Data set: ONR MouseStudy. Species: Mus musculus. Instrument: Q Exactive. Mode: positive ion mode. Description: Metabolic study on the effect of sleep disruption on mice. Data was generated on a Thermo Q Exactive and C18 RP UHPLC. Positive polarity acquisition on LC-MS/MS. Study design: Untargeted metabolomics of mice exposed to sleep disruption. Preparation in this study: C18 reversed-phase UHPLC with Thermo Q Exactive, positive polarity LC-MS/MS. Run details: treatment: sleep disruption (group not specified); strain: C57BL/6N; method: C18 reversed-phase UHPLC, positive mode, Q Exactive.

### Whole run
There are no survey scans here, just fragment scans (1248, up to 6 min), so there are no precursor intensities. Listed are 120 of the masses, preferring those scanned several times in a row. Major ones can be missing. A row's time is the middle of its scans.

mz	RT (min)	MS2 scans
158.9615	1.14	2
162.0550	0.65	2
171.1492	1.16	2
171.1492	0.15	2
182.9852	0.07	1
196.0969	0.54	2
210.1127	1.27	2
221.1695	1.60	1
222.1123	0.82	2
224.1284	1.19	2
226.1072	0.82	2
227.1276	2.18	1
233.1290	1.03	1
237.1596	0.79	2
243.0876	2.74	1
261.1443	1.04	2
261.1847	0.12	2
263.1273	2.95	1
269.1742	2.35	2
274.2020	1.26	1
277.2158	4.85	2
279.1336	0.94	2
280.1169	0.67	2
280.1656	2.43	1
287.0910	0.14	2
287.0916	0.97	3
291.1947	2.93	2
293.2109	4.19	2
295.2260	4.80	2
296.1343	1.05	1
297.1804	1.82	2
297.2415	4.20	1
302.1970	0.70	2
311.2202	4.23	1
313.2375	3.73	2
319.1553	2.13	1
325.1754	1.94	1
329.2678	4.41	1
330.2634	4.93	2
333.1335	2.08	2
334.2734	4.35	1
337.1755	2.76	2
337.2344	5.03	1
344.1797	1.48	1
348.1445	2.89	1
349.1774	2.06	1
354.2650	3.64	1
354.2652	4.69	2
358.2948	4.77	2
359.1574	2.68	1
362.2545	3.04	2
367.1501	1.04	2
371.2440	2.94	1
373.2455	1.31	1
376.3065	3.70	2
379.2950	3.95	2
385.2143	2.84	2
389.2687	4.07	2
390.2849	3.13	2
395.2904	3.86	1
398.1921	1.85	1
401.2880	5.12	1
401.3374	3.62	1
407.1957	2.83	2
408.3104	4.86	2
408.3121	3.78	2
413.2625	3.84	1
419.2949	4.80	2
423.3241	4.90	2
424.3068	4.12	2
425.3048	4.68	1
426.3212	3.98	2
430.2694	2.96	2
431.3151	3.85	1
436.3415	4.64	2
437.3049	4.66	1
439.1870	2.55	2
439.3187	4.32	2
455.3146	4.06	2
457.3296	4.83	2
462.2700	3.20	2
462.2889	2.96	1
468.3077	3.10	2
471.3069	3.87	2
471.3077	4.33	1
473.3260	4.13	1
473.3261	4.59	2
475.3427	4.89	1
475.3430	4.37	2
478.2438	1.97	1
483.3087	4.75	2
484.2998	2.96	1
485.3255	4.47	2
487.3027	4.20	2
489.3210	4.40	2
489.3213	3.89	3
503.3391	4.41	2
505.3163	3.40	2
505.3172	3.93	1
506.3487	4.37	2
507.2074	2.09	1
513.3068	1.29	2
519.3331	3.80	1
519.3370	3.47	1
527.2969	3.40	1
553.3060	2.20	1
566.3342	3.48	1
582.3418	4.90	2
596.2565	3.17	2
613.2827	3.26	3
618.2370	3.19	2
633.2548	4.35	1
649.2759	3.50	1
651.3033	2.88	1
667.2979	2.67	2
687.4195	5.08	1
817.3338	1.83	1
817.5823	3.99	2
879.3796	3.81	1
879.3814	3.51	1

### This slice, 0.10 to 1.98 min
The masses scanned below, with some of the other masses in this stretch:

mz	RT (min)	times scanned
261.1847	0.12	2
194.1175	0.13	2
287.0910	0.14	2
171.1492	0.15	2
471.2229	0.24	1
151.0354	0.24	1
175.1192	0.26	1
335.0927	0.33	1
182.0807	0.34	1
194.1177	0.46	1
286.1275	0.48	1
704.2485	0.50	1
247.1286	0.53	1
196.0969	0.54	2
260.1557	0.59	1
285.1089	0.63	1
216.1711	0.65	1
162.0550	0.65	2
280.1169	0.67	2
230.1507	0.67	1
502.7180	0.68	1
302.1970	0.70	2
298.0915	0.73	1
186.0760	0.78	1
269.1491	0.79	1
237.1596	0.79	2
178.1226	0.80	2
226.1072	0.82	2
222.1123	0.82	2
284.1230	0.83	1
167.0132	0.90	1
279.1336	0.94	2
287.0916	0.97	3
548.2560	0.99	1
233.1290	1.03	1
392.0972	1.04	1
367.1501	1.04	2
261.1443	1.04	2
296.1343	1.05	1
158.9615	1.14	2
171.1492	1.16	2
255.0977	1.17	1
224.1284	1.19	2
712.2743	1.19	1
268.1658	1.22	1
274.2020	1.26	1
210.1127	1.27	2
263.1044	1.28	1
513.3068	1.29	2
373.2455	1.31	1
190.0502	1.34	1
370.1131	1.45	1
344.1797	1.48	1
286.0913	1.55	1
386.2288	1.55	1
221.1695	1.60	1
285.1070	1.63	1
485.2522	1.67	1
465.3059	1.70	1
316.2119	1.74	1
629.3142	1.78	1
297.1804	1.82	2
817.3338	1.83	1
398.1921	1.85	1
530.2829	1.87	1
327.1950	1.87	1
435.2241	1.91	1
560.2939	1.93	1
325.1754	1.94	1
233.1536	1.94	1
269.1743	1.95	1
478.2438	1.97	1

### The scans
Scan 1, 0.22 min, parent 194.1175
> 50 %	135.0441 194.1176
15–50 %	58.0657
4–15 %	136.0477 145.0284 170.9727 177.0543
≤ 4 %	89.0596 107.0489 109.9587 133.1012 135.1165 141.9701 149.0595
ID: Ion formula C11H16NO2+; adduct and structure open. Confidence 1.00.
Possible structures for C11H16NO2 [M]+ (probability): (4-carboxyphenyl)methyl-trimethylazanium, C[N+](C)(C)Cc1ccc(C(=O)O)cc1: 0.15; something else: 0.85

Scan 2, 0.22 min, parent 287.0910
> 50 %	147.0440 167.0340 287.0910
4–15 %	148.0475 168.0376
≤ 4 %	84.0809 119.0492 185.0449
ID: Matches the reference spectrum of Sakuranetin. Formula C16H14O5, ion [M+H]+, structure COc1cc(O)c2c(c1)OC(c1ccc(O)cc1)CC2=O.

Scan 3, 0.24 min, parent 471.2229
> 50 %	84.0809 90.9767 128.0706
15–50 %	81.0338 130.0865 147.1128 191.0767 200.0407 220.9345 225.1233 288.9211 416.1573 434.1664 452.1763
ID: Low-mass fragments fit 147.1128 C6H15N2O2+, 84.0809 C5H10N+, 81.0338 C5H5O+. Commonly read as 84.0809 (lysine or pipecolate immonium), though other structures fit.

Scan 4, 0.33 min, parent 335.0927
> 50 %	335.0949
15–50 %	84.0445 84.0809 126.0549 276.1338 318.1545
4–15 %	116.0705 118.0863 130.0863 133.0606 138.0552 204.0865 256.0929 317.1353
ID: Low-mass fragments fit 118.0863 C5H12NO2+, 116.0705 C5H10NO2+, 84.0809 C5H10N+, 84.0445 C4H6NO+. Commonly read as 84.0809 (lysine or pipecolate immonium), 84.0445 (glutamate or glutamine fragment), though other structures fit.

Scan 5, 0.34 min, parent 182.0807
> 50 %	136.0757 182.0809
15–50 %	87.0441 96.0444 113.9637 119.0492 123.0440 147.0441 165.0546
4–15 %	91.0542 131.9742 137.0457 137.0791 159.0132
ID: C9H11NO3, [M+H]+: Tyrosine or an isomer (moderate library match). NC(Cc1ccc(O)cc1)C(=O)O. Belongs to Organic acids and derivatives > Carboxylic acids and derivatives.

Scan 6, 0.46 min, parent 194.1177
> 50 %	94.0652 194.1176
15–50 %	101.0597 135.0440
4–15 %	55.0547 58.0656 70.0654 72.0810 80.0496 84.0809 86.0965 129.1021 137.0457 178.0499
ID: Ion formula C11H16NO2+; adduct and structure open. Confidence 0.96.
Possible structures (probability): 5-(4-methylpyridin-1-ium-1-yl)pentanoic acid, Cc1cc[n+](CCCCC(=O)O)cc1 as [M]+: 0.08; 5-(2-methylpyridin-1-ium-1-yl)pentanoic acid, Cc1cccc[n+]1CCCCC(=O)O as [M]+: 0.03; 4-anilinopentanoic acid, CC(CCC(=O)O)Nc1ccccc1 as [M+H]+: 0.03; something else: 0.86

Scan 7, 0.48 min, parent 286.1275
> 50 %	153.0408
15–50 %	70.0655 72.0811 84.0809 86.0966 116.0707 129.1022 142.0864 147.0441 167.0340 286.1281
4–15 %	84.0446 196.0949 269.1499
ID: Best ion formula, uncertain: C11H21NNaO6+. Another ion of the same compound would help confirm this. Confidence 0.50.

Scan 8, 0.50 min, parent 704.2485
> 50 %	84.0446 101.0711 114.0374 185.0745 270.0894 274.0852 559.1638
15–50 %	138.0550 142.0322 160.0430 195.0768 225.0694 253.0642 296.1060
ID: Low-mass fragments fit 101.0711 C4H9N2O+, 84.0446 C4H6NO+. Commonly read as 84.0446 (glutamate or glutamine fragment), though other structures fit.

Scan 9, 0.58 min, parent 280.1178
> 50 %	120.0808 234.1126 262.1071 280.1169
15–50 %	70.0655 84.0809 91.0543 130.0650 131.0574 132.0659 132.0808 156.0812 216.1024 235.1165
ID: Ion formula C14H18NO5+; adduct and structure open. Confidence 0.99.

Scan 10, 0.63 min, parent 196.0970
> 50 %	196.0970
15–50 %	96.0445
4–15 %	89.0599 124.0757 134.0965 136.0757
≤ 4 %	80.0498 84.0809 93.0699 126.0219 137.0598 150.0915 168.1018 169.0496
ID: Best ion formula, uncertain: C10H14NO3+. Confidence 0.89.

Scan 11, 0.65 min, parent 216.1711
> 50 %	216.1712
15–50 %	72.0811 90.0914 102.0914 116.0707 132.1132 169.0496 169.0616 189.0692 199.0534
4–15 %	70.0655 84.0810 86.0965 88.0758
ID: Low-mass fragments fit 132.1132 C5H14N3O+, 116.0707 C5H10NO2+, 90.0914 C4H12NO+, 84.0810 C5H10N+, 72.0811 C4H10N+. Commonly read as 84.0810 (lysine or pipecolate immonium), though other structures fit.

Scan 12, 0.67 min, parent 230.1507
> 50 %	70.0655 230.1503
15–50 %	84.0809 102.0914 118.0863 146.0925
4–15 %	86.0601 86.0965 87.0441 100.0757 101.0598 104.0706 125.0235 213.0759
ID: Low-mass fragments fit 118.0863 C5H12NO2+, 87.0441 C4H7O2+, 86.0965 C5H12N+, 84.0809 C5H10N+, 70.0655 C4H8N+. Commonly read as 84.0809 (lysine or pipecolate immonium), 70.0655 (proline immonium), though other structures fit. Formula candidates: C10H20N3O3+ 0.53. If right, neutral C10H19N3O3, [M+H]+.

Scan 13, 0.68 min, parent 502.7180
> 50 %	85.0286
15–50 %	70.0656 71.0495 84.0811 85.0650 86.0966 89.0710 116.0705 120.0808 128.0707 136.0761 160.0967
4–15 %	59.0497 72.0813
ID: Low-mass fragments fit 136.0761 C8H10NO+, 89.0710 C3H9N2O+, 86.0966 C5H12N+, 85.0286 C4H5O2+, 70.0656 C4H8N+. Commonly read as 136.0761 (tyrosine immonium), 86.0966 (leucine or isoleucine immonium), 70.0656 (proline immonium), though other structures fit.

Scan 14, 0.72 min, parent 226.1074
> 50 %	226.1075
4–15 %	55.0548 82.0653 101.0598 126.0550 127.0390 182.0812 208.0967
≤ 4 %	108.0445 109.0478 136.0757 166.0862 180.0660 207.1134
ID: Likely formula C11H15NO4 ([M+H]+, ion C11H16NO4+). Confidence 0.72.

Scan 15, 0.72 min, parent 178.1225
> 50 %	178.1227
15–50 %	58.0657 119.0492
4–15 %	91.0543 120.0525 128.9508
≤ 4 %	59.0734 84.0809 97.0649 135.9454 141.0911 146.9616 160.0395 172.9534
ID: Ion formula C11H16NO+; adduct and structure open. Confidence 1.00.
Possible structures for C11H16NO [M]+ (probability): (2-formylphenyl)methyl-trimethylazanium, C[N+](C)(C)Cc1ccccc1C=O: 0.21; (3-formylphenyl)methyl-trimethylazanium, C[N+](C)(C)Cc1cccc(C=O)c1: 0.18; trimethyl(phenacyl)azanium, C[N+](C)(C)CC(=O)c1ccccc1: 0.08; (4-formylphenyl)methyl-trimethylazanium, C[N+](C)(C)Cc1ccc(C=O)cc1: 0.05; something else: 0.48

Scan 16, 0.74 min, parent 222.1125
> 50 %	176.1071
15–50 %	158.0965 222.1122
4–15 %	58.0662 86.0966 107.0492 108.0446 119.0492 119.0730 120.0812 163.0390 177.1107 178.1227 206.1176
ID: Likely formula C12H15NO3 ([M+H]+, ion C12H16NO3+). Confidence 0.90.

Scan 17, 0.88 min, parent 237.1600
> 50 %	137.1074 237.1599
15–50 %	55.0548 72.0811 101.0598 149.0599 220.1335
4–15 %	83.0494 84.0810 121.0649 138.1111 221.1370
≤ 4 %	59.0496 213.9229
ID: Likely formula C13H20N2O2 ([M+H]+, ion C13H21N2O2+). Confidence 0.84.
Possible structures for C13H20N2O2 [M+H]+ (probability): N-(4-aminobutyl)-3-(4-hydroxyphenyl)propanimidic acid, NCCCCNC(=O)CCc1ccc(O)cc1: 0.23; N-(4-aminobutyl)-3-(2-hydroxyphenyl)propanamide, NCCCCNC(=O)CCc1ccccc1O: 0.12; something else: 0.65

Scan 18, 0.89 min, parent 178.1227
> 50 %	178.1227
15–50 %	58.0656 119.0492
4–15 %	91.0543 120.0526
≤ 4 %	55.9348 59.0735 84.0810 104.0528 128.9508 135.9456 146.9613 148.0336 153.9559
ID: Ion formula C11H16NO+; adduct and structure open. Possibly formed in the source. Confidence 1.00.

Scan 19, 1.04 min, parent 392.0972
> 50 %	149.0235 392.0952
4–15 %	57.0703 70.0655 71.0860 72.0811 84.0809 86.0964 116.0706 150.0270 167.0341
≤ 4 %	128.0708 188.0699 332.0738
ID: Low-mass fragments fit 86.0964 C5H12N+, 84.0809 C5H10N+, 72.0811 C4H10N+, 71.0860 C5H11+, 57.0703 C4H9+. Formula candidates: C18H18NO9+ 0.73.

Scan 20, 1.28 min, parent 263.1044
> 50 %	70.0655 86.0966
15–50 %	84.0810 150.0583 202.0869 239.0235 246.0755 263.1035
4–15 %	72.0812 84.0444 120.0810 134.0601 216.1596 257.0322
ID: Likely formula C13H14N2O4 ([M+H]+, ion C13H15N2O4+). Confidence 0.89.

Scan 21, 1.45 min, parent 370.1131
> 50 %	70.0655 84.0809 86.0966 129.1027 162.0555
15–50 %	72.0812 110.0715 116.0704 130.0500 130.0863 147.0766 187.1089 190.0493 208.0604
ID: Losses from the precursor: C6H10O5 to 208.0604, C6H12O6 to 190.0493. Likely formula C16H19NO9 ([M+H]+, ion C16H20NO9+). A better scan would help confirm this. Confidence 0.92.
Possible structures for C16H19NO9 [M+H]+ (probability): 7-hydroxy-2-oxindole-3-acetic acid beta-glucoside, O=C(O)CC1C(=O)Nc2c(OC3OC(CO)C(O)C(O)C3O)cccc21: 0.13; something else: 0.87

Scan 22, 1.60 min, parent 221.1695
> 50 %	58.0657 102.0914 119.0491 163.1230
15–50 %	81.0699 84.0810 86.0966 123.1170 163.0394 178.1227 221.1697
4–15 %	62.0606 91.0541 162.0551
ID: Low-mass fragments fit 86.0966 C5H12N+, 62.0606 C2H8NO+, 58.0657 C3H8N+. Commonly read as 86.0966 (leucine or isoleucine immonium), though other structures fit.

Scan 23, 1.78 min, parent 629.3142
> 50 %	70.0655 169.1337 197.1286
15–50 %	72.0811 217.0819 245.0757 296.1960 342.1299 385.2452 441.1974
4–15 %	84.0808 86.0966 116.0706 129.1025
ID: Likely formula C27H44N6O11 ([M+H]+, ion C27H45N6O11+). Confidence 0.98. Likely class: Polypeptides.
Possible structures for C27H44N6O11 [M+H]+ (probability): CC(NC(=O)C(NC(=O)C(NC(=O)C1CCCN1C(=O)C(CCC(=O)O)NC(=O)C(N)CC(=O)O)C(C)C)C(C)C)C(=O)O (in silico): 0.13; something else: 0.87

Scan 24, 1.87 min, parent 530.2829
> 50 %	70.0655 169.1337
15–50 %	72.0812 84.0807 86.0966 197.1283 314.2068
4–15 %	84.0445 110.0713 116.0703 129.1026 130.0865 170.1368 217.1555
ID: Likely formula C23H39N5O9 ([M+H]+, ion C23H40N5O9+). Confidence 0.95. Likely class: Polypeptides.

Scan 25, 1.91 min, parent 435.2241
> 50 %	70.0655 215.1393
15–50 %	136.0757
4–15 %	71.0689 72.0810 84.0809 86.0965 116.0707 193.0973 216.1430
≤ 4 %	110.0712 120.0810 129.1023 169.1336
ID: Likely formula C21H30N4O6 ([M+H]+, ion C21H31N4O6+). Confidence 0.99. Likely class: Polypeptides.
Possible structures for C21H30N4O6 [M+H]+ (probability): CC(C)C(NC(=O)C1CCCN1C(=O)C(Cc1ccc(O)cc1)NC(=O)CN)C(=O)O (in silico): 0.21; something else: 0.79

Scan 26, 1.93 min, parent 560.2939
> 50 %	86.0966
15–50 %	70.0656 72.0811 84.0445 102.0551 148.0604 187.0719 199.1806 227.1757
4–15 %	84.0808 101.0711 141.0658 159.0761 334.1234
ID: Likely formula C24H41N5O10 ([M+H]+, ion C24H42N5O10+). Confidence 0.98.

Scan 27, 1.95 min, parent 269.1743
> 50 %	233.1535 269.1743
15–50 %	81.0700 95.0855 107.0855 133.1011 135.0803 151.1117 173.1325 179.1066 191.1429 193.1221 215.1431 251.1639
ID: Level 3: related to the [M+H-H2O]+ ion of alprostadil, CCCCCC(O)C=CC1C(O)CC(=O)C1CCCCCCC(=O)O, with -C5H8 (-68.0626 Da). Ion formula C15H25O4+. The scaffold is a hypothesis.

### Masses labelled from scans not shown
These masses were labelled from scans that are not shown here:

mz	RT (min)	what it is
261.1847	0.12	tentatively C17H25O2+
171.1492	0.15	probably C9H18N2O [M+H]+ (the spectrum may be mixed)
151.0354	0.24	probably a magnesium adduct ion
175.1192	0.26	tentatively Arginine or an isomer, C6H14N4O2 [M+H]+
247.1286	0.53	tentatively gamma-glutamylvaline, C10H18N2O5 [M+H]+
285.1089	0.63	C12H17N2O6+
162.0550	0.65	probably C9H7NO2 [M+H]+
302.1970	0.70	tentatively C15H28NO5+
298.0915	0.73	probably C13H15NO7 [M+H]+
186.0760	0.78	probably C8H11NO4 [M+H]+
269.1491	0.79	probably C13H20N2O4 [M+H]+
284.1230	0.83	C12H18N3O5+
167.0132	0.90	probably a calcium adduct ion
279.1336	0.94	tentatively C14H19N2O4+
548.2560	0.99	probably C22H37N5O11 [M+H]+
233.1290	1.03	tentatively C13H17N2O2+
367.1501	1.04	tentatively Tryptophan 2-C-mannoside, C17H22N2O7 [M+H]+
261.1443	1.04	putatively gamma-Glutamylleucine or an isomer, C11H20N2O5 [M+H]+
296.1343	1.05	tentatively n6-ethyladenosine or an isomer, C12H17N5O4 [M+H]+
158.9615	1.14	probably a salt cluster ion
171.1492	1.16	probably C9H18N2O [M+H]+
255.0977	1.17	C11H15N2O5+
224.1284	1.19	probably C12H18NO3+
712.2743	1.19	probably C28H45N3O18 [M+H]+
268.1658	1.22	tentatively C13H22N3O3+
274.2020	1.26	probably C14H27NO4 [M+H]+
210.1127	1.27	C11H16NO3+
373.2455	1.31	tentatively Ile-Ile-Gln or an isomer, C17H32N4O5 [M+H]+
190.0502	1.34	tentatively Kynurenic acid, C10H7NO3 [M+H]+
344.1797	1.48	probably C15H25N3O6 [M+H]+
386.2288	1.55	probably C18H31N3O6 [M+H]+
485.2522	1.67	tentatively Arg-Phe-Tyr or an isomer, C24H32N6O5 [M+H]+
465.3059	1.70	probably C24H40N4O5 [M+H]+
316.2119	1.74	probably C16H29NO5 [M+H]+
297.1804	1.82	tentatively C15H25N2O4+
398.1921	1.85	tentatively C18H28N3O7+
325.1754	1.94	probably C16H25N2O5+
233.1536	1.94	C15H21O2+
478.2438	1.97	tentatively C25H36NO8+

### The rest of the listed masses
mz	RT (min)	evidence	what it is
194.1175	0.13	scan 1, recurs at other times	C11H16NO2+ (perhaps background, or a peak's tail)
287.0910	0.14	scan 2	putatively Sakuranetin, C16H14O5 [M+H]+
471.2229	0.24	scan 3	unlabelled
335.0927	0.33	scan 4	unlabelled
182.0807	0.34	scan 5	tentatively Tyrosine or an isomer, C9H11NO3 [M+H]+
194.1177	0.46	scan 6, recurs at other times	C11H16NO2+ (perhaps background, or a peak's tail)
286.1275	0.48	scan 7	tentatively C11H21NNaO6+
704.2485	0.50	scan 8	unlabelled
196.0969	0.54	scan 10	tentatively C10H14NO3+
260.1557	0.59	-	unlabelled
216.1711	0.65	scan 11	unlabelled
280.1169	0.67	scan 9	C14H18NO5+
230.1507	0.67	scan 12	unlabelled
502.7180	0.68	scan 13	unlabelled
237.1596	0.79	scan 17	probably C13H20N2O2 [M+H]+
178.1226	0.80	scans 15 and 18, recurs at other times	C11H16NO+ (perhaps background, or a peak's tail)
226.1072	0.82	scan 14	probably C11H15NO4 [M+H]+
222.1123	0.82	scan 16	probably C12H15NO3 [M+H]+
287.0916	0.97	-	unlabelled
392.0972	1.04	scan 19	unlabelled
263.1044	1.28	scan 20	probably C13H14N2O4 [M+H]+
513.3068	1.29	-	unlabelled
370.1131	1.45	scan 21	probably C16H19NO9 [M+H]+
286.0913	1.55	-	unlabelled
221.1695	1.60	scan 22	unlabelled
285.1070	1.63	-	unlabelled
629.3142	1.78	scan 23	probably C27H44N6O11 [M+H]+
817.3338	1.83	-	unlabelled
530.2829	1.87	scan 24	probably C23H39N5O9 [M+H]+
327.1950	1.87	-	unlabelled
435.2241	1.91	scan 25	probably C21H30N4O6 [M+H]+
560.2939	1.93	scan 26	probably C24H41N5O10 [M+H]+
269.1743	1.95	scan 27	C15H25O4+